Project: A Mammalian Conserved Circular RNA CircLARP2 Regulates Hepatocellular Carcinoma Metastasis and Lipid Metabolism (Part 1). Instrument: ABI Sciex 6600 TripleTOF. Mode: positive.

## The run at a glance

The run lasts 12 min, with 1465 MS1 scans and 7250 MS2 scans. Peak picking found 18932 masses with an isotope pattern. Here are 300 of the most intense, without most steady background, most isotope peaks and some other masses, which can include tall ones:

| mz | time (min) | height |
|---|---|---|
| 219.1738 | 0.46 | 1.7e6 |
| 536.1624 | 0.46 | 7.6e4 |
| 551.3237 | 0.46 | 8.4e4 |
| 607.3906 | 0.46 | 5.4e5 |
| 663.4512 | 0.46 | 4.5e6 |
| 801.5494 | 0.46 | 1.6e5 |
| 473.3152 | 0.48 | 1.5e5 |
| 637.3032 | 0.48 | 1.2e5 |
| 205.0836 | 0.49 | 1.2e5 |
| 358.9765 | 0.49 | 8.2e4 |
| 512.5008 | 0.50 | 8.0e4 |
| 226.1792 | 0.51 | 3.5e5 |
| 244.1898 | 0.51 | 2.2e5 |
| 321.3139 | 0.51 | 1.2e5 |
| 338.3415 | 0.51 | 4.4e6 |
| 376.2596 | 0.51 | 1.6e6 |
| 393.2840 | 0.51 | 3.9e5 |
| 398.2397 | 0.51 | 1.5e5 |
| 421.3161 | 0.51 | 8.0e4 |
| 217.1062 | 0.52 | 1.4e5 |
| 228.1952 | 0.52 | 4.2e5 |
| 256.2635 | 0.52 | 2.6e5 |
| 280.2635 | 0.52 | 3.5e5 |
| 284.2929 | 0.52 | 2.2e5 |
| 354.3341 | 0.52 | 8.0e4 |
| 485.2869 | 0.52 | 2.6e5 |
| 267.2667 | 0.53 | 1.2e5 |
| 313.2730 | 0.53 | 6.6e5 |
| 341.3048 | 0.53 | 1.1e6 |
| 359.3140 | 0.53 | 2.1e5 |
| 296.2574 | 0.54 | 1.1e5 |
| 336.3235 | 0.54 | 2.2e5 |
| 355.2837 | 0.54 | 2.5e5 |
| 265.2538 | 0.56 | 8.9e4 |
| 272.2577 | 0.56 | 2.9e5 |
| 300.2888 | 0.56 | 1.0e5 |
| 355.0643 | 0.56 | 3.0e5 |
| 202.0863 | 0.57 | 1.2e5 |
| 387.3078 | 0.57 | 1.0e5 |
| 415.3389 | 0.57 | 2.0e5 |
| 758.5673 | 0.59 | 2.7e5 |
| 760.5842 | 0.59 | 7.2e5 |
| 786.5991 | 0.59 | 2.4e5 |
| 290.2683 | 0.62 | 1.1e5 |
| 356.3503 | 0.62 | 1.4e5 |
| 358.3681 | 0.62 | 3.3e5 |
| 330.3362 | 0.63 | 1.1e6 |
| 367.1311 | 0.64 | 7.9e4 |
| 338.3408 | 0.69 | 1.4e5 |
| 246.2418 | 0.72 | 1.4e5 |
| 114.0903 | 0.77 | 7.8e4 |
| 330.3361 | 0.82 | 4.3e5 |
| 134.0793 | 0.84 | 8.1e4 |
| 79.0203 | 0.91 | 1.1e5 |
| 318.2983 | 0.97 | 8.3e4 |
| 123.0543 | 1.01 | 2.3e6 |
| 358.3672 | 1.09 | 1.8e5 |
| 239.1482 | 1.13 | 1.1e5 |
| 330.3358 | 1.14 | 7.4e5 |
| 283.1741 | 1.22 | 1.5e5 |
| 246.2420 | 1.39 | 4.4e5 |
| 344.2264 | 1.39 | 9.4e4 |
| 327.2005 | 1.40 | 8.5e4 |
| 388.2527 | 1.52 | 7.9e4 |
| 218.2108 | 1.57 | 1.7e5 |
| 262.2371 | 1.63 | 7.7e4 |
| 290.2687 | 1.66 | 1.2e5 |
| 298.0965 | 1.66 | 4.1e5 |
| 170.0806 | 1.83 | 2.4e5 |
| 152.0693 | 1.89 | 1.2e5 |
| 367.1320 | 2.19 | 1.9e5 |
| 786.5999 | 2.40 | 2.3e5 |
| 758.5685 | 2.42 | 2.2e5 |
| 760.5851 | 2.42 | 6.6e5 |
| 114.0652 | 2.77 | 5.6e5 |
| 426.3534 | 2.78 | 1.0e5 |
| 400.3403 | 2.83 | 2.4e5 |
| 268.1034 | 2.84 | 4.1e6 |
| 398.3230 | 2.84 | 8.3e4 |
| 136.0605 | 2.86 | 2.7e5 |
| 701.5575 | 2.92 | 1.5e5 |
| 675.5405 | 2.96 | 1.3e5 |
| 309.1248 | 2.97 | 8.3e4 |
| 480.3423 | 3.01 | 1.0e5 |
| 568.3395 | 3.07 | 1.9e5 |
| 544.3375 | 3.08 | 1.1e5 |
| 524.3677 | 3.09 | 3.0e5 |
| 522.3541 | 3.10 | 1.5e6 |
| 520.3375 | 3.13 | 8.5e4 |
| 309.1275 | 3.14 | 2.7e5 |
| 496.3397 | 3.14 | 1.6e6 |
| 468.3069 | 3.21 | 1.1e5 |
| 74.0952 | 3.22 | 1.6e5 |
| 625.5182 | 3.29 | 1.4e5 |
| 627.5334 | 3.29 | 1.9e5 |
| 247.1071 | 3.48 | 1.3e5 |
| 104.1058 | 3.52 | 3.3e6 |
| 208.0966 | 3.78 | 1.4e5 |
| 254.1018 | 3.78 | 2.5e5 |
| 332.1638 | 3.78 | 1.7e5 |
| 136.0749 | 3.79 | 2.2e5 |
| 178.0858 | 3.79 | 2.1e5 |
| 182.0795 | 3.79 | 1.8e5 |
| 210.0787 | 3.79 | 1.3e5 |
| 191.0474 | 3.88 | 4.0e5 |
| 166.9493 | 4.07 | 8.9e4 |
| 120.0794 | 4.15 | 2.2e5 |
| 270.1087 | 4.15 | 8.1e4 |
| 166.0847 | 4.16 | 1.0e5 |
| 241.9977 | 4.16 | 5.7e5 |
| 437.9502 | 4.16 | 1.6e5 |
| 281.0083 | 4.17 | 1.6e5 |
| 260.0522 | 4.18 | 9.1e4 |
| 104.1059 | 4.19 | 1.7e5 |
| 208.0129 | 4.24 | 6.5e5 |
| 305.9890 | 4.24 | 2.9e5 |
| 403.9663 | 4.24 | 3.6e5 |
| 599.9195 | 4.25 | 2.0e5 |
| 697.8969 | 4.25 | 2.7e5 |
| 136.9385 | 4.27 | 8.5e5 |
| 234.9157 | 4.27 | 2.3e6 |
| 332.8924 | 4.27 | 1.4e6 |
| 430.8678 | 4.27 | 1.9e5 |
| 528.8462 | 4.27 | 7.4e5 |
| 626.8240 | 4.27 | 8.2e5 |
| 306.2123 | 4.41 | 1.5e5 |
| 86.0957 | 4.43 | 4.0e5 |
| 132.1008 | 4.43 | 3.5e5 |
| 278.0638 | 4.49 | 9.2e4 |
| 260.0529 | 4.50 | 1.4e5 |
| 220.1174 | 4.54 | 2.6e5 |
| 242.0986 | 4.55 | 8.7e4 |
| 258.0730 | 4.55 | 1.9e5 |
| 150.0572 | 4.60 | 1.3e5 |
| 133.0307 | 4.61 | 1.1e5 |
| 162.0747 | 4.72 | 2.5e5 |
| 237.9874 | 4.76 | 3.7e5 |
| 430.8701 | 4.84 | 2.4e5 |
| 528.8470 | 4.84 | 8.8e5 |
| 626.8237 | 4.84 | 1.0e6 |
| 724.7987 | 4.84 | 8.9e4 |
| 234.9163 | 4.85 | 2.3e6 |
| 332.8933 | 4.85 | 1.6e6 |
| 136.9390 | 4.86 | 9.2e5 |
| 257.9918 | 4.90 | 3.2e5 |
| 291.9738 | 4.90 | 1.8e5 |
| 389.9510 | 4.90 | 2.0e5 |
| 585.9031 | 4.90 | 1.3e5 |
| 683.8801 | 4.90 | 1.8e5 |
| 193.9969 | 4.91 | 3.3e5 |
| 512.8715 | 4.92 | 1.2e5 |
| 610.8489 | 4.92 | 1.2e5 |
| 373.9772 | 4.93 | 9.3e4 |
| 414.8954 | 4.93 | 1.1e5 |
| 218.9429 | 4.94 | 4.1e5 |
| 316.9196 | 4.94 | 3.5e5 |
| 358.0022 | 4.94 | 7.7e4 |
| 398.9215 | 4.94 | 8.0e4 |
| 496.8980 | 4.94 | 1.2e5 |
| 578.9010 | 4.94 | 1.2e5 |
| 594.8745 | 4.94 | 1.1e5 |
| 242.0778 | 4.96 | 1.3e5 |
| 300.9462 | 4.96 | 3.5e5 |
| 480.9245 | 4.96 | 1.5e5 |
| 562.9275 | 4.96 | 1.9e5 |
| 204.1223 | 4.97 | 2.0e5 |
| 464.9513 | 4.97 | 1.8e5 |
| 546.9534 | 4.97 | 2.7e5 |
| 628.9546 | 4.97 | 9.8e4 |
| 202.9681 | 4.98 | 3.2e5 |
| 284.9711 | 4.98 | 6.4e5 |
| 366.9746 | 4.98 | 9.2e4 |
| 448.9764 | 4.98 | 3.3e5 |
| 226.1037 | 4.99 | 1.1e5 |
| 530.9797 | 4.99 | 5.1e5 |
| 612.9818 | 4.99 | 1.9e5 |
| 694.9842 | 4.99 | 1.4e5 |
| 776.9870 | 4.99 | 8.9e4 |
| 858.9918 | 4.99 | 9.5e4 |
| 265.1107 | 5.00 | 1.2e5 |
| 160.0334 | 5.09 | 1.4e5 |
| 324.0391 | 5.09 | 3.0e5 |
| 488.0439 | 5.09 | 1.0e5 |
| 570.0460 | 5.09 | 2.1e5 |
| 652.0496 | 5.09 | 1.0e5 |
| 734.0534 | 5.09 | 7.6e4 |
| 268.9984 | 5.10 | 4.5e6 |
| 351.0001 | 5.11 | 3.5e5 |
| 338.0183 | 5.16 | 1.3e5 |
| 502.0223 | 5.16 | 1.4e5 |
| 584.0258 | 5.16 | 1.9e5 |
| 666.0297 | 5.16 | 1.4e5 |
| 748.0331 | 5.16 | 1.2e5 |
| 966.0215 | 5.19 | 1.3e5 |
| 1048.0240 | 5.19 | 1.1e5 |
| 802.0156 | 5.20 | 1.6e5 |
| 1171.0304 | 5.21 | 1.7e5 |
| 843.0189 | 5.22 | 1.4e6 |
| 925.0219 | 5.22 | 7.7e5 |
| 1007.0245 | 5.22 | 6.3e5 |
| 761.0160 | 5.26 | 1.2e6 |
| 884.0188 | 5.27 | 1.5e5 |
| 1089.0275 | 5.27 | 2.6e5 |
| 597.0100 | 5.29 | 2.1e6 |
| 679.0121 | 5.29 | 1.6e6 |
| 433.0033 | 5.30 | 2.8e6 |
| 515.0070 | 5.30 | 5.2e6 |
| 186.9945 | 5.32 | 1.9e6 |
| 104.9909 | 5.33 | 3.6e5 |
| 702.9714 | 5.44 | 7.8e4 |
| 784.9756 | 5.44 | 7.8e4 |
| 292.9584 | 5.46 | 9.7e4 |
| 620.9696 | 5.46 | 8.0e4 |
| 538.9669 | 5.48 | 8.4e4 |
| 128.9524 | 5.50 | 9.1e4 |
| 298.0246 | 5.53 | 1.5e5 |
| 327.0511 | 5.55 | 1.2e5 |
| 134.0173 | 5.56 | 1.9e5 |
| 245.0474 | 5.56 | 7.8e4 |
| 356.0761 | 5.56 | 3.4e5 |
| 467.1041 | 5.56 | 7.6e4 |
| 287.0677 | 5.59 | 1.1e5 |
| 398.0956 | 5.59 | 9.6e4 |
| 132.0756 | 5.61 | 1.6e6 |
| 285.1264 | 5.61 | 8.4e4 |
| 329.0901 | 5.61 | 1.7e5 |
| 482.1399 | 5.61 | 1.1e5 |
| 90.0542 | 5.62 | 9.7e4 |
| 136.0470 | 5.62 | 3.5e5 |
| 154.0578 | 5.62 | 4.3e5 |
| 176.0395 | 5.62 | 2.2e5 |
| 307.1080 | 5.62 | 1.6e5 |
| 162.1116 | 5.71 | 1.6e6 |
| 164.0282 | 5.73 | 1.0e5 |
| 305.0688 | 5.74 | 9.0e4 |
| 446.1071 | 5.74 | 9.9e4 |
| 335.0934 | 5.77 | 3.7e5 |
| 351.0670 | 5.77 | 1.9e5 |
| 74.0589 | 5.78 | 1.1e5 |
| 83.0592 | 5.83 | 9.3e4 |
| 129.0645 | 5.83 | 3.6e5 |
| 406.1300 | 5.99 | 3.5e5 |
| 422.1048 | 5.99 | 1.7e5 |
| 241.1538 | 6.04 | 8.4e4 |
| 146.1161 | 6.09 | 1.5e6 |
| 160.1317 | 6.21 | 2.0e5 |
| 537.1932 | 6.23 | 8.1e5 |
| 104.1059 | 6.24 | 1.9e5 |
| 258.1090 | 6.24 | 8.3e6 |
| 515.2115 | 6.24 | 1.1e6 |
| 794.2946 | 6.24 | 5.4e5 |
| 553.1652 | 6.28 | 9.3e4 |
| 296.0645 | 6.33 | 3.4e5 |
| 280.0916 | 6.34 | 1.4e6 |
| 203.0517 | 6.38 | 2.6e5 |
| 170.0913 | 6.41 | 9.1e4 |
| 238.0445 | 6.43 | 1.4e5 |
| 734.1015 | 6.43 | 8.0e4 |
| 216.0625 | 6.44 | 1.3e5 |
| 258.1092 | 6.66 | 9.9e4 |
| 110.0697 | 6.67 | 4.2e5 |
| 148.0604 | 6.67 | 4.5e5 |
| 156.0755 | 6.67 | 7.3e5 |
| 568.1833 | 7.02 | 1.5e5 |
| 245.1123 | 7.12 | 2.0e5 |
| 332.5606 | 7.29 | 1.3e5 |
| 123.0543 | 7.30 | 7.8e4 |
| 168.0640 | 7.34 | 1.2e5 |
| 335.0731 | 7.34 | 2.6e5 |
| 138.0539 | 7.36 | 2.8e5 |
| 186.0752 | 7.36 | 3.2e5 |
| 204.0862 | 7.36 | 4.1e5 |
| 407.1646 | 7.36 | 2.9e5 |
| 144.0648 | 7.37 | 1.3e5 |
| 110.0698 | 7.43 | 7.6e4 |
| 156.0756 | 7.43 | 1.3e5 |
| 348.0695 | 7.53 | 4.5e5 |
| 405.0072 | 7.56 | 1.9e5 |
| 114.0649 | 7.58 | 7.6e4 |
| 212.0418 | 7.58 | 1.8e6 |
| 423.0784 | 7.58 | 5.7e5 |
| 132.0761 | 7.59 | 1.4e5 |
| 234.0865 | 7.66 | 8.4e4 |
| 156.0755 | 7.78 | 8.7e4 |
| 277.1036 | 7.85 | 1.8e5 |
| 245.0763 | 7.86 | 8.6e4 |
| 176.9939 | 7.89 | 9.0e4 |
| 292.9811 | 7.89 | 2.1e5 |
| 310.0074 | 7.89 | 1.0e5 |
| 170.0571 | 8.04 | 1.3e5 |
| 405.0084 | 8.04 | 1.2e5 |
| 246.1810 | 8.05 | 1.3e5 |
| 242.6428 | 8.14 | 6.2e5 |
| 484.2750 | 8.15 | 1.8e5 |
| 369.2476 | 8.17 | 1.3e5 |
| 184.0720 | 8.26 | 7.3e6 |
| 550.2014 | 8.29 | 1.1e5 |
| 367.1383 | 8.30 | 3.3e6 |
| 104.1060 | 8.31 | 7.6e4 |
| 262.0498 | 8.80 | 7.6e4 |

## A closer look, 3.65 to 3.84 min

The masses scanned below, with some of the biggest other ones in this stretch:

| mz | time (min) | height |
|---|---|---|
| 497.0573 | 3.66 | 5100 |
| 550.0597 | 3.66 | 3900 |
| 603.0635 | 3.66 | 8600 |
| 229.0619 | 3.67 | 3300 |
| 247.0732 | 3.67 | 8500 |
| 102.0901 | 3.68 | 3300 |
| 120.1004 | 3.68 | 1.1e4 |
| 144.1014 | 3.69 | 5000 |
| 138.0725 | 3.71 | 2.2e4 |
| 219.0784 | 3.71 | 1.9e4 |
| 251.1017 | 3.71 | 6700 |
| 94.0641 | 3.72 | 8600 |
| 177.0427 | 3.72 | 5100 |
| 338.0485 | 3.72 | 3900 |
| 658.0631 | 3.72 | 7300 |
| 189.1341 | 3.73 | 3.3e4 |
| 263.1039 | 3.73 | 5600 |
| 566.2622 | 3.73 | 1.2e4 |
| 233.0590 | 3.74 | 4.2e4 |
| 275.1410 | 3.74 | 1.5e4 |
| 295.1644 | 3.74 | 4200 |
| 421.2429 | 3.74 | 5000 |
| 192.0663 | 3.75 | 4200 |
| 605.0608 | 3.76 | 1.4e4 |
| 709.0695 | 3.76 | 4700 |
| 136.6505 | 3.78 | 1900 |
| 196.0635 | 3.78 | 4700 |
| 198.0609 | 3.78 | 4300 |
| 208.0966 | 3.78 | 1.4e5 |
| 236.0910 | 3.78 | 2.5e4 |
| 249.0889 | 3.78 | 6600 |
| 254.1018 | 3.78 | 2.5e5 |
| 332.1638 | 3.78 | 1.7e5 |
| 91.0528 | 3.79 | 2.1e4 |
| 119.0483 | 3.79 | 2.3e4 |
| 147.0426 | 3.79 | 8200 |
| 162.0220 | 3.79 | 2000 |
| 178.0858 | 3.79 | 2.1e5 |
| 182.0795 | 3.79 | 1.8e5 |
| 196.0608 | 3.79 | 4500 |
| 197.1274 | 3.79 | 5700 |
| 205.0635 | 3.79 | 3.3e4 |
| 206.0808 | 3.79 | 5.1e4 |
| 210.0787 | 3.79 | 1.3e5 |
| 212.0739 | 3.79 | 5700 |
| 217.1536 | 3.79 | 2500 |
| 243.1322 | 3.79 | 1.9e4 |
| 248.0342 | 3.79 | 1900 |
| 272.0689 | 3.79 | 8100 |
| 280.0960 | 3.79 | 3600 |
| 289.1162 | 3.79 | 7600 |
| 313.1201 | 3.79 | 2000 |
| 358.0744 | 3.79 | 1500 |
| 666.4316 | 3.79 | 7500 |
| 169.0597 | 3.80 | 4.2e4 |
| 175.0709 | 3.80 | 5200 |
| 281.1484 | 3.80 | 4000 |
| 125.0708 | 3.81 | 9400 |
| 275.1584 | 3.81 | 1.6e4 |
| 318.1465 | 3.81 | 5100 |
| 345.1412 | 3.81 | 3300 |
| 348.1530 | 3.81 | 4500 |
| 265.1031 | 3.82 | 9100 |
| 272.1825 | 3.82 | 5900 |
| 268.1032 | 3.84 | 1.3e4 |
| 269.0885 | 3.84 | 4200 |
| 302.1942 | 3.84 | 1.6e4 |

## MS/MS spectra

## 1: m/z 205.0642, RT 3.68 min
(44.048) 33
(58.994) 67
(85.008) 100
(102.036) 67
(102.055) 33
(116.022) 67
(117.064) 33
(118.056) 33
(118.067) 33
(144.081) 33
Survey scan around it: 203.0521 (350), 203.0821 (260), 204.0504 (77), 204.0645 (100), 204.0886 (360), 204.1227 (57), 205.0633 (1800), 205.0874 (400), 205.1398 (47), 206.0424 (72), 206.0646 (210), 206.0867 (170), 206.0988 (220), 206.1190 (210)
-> Ion C7H13N2O3S+, likely [M+H]+ of C7H12N2O3S; structure open. Confidence 0.73. Class: Carboxylic acids and derivatives. This scan alone may not settle the call.
Candidates for C7H12N2O3S [M+H]+, with the chance of each:
- 2-[(2-methyl-1,3-thiazolidine-4-carbonyl)amino]acetic acid, CC1NC(C(=O)NCC(=O)O)CS1, p=0.22
- C=CSCC(N)C(=O)NCC(=O)O (in silico), p=0.04
- not listed, p=0.74
Fragment ions:
- 44.048: C2H6N+ (loss of C5H7NO3S)
- 58.994: C2H3S+ (loss of C5H10N2O3)
- 102.036: C4H8NS+ (loss of C3H5NO3)
- 102.055: C4H8NO2+ (loss of C3H5NOS)

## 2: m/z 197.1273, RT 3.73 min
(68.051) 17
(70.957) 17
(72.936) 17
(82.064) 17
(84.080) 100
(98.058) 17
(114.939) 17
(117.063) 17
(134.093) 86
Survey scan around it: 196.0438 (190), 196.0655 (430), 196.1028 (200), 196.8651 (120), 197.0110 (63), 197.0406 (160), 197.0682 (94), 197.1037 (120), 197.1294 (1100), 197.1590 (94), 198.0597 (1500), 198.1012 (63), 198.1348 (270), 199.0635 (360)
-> The ion is C10H17N2O2+. This scan alone may not settle the call. Much of the strong signal is not assigned to this ion.

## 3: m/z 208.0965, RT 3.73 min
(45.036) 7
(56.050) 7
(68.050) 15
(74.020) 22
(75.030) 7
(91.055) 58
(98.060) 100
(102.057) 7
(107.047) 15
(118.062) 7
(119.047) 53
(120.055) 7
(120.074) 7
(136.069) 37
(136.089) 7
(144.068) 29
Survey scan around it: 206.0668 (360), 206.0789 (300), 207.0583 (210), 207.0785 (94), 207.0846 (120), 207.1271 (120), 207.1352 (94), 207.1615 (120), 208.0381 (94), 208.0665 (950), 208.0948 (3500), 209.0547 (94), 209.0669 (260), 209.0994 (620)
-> The ion is C11H14NO3+. Confidence 0.99.
Fragment ions:
- 56.050: C3H6N+ (loss of C8H8O3)
- 68.050: C4H6N+ (loss of C7H8O3)
- 91.055: C7H7+ (loss of C4H7NO3)
- 98.060: C5H8NO+ (loss of C6H6O2)
- 119.047: C8H7O+ (loss of C3H7NO2)

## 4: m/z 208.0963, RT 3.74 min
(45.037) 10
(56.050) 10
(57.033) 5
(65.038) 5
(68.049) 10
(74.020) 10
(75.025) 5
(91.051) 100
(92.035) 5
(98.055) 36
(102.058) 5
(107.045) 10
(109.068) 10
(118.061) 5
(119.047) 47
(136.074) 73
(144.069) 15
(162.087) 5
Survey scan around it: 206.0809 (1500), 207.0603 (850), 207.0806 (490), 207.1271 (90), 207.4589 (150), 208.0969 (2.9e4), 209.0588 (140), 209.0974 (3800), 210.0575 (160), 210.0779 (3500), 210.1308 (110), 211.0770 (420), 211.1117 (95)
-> The ion is C11H14NO3+. Much of the strong signal is not assigned to this ion.

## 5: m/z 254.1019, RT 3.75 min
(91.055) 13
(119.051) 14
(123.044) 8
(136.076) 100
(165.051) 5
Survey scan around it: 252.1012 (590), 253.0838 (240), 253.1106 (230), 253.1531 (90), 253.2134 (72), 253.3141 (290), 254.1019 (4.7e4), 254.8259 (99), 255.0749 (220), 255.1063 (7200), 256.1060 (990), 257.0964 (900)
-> [M+H]+ of C12H15NO5; best candidate, uncertain: N-Lactoyl-tyrosine (N-Lac-Tyr), CC(O)C(=O)NC(Cc1ccc(O)cc1)C(=O)O. Confidence 0.67. Class: Carboxylic acids and derivatives.
Candidates for C12H15NO5 [M+H]+, with the chance of each:
- N-Lactoyl-tyrosine (N-Lac-Tyr), CC(O)C(=O)NC(Cc1ccc(O)cc1)C(=O)O, p=0.67
- not listed, p=0.33
Fragment ions:
- 91.055: C7H7+ (loss of C5H9NO5)
- 123.044: C7H7O2+ (loss of C5H9NO3)
- 136.076: C8H10NO+ (loss of C4H6O4)

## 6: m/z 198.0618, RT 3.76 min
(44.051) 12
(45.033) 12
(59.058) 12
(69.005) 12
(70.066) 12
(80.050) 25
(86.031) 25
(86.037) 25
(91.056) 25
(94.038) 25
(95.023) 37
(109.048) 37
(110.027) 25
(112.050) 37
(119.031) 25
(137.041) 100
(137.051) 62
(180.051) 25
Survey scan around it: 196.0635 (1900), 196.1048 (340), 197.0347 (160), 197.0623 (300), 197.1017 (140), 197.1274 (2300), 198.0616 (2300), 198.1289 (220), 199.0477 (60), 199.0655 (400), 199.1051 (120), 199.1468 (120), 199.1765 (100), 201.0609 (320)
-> Tentative composition C6H8N5O3+. This spectrum alone may not be enough to confirm it. Much of the strong signal is not assigned to this ion.

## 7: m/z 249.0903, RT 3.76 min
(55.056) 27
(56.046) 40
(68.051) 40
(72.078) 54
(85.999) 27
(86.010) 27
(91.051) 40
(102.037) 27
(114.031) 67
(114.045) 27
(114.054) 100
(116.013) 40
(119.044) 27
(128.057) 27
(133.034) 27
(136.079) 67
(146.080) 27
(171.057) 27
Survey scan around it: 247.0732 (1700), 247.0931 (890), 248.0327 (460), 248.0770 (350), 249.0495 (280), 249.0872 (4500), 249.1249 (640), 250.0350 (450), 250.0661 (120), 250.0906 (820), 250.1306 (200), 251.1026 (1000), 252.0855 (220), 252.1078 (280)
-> Tentative composition C9H17N2O4S+. Confidence 0.70. Class: Carboxylic acids and derivatives. This scan alone may not settle the call.
Candidates for C9H16N2O4S [M+H]+, with the chance of each:
- 2-[(2-acetamidoacetyl)amino]-4-methylsulfanylbutanoic acid, CSCCC(NC(=O)CNC(C)=O)C(=O)O, p=0.11
- CSCCC(NC(=O)C(N)C(C)=O)C(=O)O (in silico), p=0.03
- not listed, p=0.86
Fragment ions:
- 91.051: C2H7N2O2+ (loss of C7H10O2S)
- 102.037: C4H8NS+ (loss of C5H9NO4)
- 114.054: C5H8NO2+ (loss of C4H9NO2S)
- 119.044: C3H7N2O3+ (loss of C6H10OS)
- 136.079: C5H14NOS+ (loss of C4H3NO3)
- 146.080: C6H12NO3+ (loss of C3H5NOS)
- 171.057: C7H11N2OS+ (loss of C2H6O3)

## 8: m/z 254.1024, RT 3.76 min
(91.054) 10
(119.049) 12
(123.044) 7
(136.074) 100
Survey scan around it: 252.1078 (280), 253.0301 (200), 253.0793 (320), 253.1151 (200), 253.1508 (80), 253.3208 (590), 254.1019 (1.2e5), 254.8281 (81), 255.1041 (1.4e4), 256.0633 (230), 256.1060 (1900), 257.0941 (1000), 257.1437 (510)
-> The ion is C12H16NO5+. Confidence 1.00. Class: Carboxylic acids and derivatives.
Fragment ions:
- 91.054: C7H7+ (loss of C5H9NO5)
- 119.049: C8H7O+ (loss of C4H9NO4)
- 123.044: C7H7O2+ (loss of C5H9NO3)

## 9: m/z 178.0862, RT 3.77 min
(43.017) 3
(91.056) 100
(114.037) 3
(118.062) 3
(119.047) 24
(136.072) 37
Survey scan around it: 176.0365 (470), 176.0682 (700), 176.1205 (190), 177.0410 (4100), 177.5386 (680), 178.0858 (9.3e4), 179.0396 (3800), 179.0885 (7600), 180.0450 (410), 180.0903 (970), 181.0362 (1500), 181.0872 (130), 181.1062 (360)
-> The ion is C10H12NO2+. This scan alone may not settle the call. Much of the strong signal is not assigned to this ion.

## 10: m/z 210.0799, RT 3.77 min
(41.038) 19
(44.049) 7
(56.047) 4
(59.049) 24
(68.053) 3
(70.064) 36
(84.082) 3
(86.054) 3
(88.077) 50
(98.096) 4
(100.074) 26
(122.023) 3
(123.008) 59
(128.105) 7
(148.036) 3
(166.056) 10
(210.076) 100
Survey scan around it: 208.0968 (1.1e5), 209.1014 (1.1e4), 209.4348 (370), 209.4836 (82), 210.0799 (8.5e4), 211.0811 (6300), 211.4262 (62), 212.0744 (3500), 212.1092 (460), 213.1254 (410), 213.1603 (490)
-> Fragments with one fitting formula: 98.096 C6H12N+, 70.064 C4H8N+, 59.049 C3H7O+, 44.049 C2H6N+, 41.038 C3H5+.

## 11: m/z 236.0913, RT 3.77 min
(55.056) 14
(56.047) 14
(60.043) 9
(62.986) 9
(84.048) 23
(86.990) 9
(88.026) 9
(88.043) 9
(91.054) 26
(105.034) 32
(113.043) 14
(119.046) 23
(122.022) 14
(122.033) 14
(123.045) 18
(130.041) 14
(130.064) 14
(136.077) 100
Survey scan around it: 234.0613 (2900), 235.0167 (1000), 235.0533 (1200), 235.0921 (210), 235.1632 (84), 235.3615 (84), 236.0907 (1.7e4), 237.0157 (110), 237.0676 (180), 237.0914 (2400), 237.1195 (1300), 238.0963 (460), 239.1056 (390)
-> Tentative composition C12H14NO4+.

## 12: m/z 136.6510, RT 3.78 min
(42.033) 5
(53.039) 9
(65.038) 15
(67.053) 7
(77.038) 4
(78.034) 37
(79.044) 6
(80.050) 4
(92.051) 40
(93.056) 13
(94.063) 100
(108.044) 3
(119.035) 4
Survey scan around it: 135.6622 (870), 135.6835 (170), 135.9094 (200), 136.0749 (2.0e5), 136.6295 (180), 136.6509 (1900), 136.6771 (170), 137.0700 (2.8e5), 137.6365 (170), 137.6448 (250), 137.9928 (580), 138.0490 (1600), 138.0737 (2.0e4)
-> No confident match or formula. The spectrum may be mixed.

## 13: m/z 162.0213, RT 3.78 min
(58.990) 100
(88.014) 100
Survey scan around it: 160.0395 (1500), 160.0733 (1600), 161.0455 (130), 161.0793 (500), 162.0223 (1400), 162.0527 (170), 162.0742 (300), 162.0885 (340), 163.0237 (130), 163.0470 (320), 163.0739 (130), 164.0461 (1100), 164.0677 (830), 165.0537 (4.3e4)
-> Tentative composition C5H8NO3S+. May be an in-source fragment. Confidence 0.63.

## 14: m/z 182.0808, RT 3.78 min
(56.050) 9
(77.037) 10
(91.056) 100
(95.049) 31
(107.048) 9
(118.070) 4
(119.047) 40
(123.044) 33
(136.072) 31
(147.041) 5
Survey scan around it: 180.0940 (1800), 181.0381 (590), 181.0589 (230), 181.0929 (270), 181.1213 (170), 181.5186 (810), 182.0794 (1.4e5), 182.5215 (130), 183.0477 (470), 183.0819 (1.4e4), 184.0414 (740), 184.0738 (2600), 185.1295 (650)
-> The ion is C9H12NO3+. This ion alone may not settle the call.

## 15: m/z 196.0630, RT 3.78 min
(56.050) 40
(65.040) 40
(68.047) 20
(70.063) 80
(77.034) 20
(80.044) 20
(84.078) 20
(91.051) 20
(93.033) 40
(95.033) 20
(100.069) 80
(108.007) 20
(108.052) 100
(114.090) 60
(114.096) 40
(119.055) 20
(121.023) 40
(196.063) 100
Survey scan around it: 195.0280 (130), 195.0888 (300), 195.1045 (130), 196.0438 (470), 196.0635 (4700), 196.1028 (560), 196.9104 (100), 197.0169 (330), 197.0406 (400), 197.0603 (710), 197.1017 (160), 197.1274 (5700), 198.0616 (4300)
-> The ion is C6H14NO4S+. This scan alone may not settle the call. Much of the strong signal is not assigned to this ion.

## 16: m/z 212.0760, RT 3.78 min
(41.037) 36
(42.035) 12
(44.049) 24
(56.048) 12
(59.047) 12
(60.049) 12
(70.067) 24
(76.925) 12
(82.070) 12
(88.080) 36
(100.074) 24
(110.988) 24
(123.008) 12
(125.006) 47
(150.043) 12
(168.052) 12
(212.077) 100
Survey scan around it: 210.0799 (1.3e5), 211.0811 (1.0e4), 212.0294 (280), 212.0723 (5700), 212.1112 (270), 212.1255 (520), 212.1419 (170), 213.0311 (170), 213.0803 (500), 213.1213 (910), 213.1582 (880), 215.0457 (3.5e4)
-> Tentative composition C7H16NO4S+. What was isolated is the M+2 isotope of that ion.

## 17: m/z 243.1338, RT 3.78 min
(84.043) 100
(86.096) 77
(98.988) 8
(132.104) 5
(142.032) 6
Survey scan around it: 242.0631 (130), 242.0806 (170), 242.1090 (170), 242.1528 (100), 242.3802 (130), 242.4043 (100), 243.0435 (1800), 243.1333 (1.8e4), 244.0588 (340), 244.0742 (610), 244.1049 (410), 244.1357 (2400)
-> The ion is C11H19N2O4+. Confidence 1.00. Class: Carboxylic acids and derivatives.
Fragment ions:
- 84.043: C4H6NO+ (loss of C7H13NO3)
- 86.096: C5H12N+ (loss of C6H7NO4)

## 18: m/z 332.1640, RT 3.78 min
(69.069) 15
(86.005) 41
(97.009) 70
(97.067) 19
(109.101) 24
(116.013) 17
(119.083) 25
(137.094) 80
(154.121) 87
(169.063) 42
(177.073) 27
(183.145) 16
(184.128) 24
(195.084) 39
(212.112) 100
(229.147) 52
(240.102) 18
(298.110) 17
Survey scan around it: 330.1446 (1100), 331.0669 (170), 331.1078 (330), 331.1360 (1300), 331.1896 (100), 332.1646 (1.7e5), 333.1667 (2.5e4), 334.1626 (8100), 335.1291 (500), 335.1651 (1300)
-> Fragments with one fitting formula: 69.069 C5H9+.

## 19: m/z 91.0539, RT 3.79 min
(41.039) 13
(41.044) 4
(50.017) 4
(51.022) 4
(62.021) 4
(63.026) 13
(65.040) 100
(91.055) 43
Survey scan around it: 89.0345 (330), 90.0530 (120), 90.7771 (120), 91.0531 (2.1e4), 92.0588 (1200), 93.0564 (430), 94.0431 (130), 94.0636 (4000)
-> Elutes with scan 8, whose fragments include this mass, so it may be a piece formed before the scan. Going by this scan only: The ion is C7H7+. May be an in-source fragment. Much of the strong signal is not assigned to this ion.

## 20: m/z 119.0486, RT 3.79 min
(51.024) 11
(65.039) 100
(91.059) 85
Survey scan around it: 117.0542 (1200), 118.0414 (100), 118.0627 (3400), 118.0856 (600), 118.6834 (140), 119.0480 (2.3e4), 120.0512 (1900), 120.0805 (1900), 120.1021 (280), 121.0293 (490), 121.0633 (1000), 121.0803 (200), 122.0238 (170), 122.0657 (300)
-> Comes out with scan 3, whose fragments include this mass, so it may be a piece formed before the scan. From this scan alone: The ion is C8H7O+. May be an in-source fragment. Confidence 0.97.
Fragment ions:
- 51.024: C4H3+ (loss of C4H4O)
- 65.039: C5H5+ (loss of C3H2O)

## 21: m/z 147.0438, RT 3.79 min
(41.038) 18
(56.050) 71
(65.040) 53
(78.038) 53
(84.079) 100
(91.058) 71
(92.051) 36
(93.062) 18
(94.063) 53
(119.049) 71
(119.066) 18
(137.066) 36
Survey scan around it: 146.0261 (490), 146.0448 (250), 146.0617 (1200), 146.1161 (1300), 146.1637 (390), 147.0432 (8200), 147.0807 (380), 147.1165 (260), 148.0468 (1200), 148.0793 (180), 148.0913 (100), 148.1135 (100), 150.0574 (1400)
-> Mass differences fit CO to 119.049. Fragments with one fitting formula: 56.050 C3H6N+, 41.038 C3H5+.

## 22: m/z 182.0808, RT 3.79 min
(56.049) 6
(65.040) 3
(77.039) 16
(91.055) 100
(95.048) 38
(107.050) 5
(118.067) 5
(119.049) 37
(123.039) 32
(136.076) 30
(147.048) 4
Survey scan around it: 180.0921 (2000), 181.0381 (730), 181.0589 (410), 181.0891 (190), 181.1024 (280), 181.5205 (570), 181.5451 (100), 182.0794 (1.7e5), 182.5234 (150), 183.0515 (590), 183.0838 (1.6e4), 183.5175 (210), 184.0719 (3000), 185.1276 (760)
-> Neutral formula C9H11NO3 ([M+H]+); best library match Tyrosine, SMILES NC(Cc1ccc(O)cc1)C(=O)O. Class: Organic acids and derivatives / Carboxylic acids and derivatives.
Fragment ions:
- 77.039: C6H5+ phenyl
- 91.055: C7H7+ benzyl/tropylium
- 95.048: C6H7O+ from *c1ccc(O)cc1
- 107.050: C7H7O+ hydroxybenzyl
- 119.049: C8H7O+ (loss of CH5NO2)
- 136.076: C8H10NO+ tyrosine immonium

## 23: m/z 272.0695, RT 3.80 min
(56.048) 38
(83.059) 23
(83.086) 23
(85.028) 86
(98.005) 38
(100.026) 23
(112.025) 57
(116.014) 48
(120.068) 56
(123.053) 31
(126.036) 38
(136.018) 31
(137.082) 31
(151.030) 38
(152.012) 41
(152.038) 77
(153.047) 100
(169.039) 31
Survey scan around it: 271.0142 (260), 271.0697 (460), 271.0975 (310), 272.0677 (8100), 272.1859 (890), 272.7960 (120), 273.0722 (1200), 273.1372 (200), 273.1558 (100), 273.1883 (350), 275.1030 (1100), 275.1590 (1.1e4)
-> Candidate ion formulas, none certain: C10H14N3O4S+ 0.73. Top candidate: [M+H]+ of C10H13N3O4S. Under C10H14N3O4S+: assigned ions: 153.047 C7H9N2S+, 152.038 C4H10NO3S+, 126.036 C6H8NS+, 98.005 C4H4NS+, 85.028 C4H5O2+, 83.086 C6H11+, 83.059 C4H7N2+.

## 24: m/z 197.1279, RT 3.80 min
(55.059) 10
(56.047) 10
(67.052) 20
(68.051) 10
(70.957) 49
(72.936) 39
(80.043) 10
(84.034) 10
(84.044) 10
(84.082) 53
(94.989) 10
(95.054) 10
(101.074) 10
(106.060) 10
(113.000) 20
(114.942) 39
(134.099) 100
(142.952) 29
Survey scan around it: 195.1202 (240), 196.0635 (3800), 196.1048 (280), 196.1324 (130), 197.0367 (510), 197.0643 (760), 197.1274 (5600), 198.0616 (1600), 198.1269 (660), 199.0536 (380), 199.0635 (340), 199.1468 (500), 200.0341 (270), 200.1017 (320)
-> The ion is C10H17N2O2+. This scan alone may not settle the call. Much of the strong signal is not assigned to this ion.

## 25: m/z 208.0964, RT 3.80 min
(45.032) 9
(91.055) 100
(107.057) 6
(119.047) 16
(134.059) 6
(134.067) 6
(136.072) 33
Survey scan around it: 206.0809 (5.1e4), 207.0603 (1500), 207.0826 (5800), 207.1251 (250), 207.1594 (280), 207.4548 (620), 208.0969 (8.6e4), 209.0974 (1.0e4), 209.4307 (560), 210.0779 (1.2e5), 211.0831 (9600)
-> The ion is C11H14NO3+. Confidence 0.99.
Fragment ions:
- 45.032: C2H5O+ (loss of C9H9NO2)
- 91.055: C7H7+ (loss of C4H7NO3)
- 119.047: C8H7O+ (loss of C3H7NO2)
- 134.059: C8H8NO+ (loss of C3H6O2)

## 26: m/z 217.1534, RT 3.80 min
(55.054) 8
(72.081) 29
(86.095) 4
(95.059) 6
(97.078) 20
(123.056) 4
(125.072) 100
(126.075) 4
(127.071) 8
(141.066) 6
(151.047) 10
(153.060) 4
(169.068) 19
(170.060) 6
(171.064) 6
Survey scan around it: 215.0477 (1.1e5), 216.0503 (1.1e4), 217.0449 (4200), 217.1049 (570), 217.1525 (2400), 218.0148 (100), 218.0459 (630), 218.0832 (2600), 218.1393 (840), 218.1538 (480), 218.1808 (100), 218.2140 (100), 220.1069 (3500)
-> Tentative composition C10H21N2O3+. This scan alone may not settle the call. Much of the strong signal is not assigned to this ion. The spectrum may be mixed.

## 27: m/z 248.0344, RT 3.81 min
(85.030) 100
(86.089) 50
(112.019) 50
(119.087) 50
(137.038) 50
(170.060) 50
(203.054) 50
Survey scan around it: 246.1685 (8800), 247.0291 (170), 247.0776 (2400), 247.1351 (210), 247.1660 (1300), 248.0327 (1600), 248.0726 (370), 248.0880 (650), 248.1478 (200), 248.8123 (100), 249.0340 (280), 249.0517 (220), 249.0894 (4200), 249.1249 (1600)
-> The ion is C7H15KNO4S+. This ion alone may not settle the call.

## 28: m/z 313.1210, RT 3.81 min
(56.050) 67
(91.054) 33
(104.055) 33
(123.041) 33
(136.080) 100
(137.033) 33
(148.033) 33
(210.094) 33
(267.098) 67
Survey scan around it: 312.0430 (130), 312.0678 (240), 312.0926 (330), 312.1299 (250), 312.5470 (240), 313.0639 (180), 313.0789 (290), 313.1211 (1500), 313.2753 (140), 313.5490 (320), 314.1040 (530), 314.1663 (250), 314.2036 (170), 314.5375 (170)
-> Tentative composition C14H21N2O4S+. Confidence 0.61. The spectrum may be mixed.
Candidates for C14H20N2O4S [M+H]+, with the chance of each:
- Tyr-Met, CSCCC(NC(=O)C(N)Cc1ccc(O)cc1)C(=O)O, p=0.39
- Methionyl-tyrosine, CSCCC(N)C(=O)NC(Cc1ccc(O)cc1)C(=O)O, p=0.10
- not listed, p=0.51
Fragment ions:
- 56.050: C3H6N+
- 91.054: C7H7+
- 123.041: C2H7N2O4+ (loss of C12H14S)
- 137.033: C6H5N2O2+ (loss of C8H16O2S)
- 210.094: C11H16NOS+ (loss of C3H5NO3)

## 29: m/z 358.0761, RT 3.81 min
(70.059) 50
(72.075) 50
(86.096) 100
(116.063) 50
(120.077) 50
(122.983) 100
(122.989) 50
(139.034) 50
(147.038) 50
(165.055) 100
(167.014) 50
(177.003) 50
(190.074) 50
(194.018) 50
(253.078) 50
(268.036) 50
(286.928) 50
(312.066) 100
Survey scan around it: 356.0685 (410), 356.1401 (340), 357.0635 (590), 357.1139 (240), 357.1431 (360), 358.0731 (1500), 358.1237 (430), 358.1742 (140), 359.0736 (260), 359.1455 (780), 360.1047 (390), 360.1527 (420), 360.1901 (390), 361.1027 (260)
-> Tentative composition C18H14ClFN3O2+.

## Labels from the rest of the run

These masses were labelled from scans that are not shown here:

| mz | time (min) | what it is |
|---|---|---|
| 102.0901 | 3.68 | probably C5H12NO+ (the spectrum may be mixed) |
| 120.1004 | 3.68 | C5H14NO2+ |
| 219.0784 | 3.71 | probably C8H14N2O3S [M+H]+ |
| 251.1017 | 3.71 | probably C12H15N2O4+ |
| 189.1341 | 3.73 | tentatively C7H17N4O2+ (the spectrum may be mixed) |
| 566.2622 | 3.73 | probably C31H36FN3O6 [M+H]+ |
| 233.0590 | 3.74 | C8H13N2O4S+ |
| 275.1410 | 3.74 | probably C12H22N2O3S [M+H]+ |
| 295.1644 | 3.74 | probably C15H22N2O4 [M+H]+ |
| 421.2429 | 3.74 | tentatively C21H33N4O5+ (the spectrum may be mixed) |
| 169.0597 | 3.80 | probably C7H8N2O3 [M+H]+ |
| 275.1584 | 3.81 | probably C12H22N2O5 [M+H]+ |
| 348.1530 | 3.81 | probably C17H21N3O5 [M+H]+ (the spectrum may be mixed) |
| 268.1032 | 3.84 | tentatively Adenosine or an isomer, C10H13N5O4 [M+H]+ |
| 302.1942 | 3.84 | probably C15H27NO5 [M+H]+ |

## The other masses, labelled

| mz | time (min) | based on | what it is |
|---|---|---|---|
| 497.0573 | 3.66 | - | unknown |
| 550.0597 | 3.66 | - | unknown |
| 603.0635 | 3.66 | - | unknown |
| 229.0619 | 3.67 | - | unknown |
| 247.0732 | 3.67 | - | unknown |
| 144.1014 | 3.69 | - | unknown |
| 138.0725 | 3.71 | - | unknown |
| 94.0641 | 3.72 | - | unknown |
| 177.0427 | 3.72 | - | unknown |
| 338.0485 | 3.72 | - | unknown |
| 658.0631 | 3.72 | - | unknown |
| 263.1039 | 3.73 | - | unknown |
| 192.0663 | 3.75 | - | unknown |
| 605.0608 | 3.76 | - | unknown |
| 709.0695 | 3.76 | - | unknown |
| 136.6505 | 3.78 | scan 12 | unknown |
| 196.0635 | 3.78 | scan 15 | probably C6H14NO4S+ (the spectrum may be mixed) |
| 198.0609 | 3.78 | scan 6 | tentatively C6H8N5O3+ (the spectrum may be mixed) |
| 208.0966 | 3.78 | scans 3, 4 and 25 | C11H14NO3+ |
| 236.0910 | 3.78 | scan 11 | tentatively C12H14NO4+ |
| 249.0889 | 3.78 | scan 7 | tentatively C9H17N2O4S+ |
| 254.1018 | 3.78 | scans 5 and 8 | tentatively N-Lactoyl-tyrosine (N-Lac-Tyr), C12H15NO5 [M+H]+ |
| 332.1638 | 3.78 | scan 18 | unknown |
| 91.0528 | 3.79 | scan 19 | probably C7H7+ (the spectrum may be mixed) |
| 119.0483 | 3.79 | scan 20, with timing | C8H7O+, probably an in-source fragment of the molecule that gives 182.0795 (putatively Tyrosine) |
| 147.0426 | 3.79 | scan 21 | unknown |
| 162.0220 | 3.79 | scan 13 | tentatively C5H8NO3S+ |
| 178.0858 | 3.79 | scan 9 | probably C10H12NO2+ (the spectrum may be mixed) |
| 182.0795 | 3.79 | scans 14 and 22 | putatively Tyrosine, C9H11NO3 [M+H]+ |
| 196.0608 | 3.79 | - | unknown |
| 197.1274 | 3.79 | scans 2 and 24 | probably C10H17N2O2+ (the spectrum may be mixed) |
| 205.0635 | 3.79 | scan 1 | probably C7H12N2O3S [M+H]+ |
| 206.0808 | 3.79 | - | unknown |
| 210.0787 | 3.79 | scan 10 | unknown |
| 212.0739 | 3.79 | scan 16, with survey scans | probably an isotope peak of 210.0787 |
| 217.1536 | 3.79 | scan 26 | tentatively C10H21N2O3+ (the spectrum may be mixed) |
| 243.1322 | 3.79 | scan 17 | C11H19N2O4+ |
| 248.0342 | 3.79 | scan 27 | probably C7H15KNO4S+ |
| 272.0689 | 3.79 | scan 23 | unknown |
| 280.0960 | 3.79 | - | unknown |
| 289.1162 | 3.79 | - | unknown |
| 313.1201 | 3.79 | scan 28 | tentatively C14H21N2O4S+ (the spectrum may be mixed) |
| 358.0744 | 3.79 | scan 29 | tentatively C18H14ClFN3O2+ |
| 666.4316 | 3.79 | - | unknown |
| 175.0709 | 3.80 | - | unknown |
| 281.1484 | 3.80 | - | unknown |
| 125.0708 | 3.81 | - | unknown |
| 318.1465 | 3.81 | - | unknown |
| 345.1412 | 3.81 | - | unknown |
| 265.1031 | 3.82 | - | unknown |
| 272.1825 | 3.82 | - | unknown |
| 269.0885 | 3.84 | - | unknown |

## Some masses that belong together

- At 3.79 min, 2 masses probably come from one molecule, putatively Tyrosine (C9H11NO3): 182.0795 [M+H]+ and 119.0483 fragment.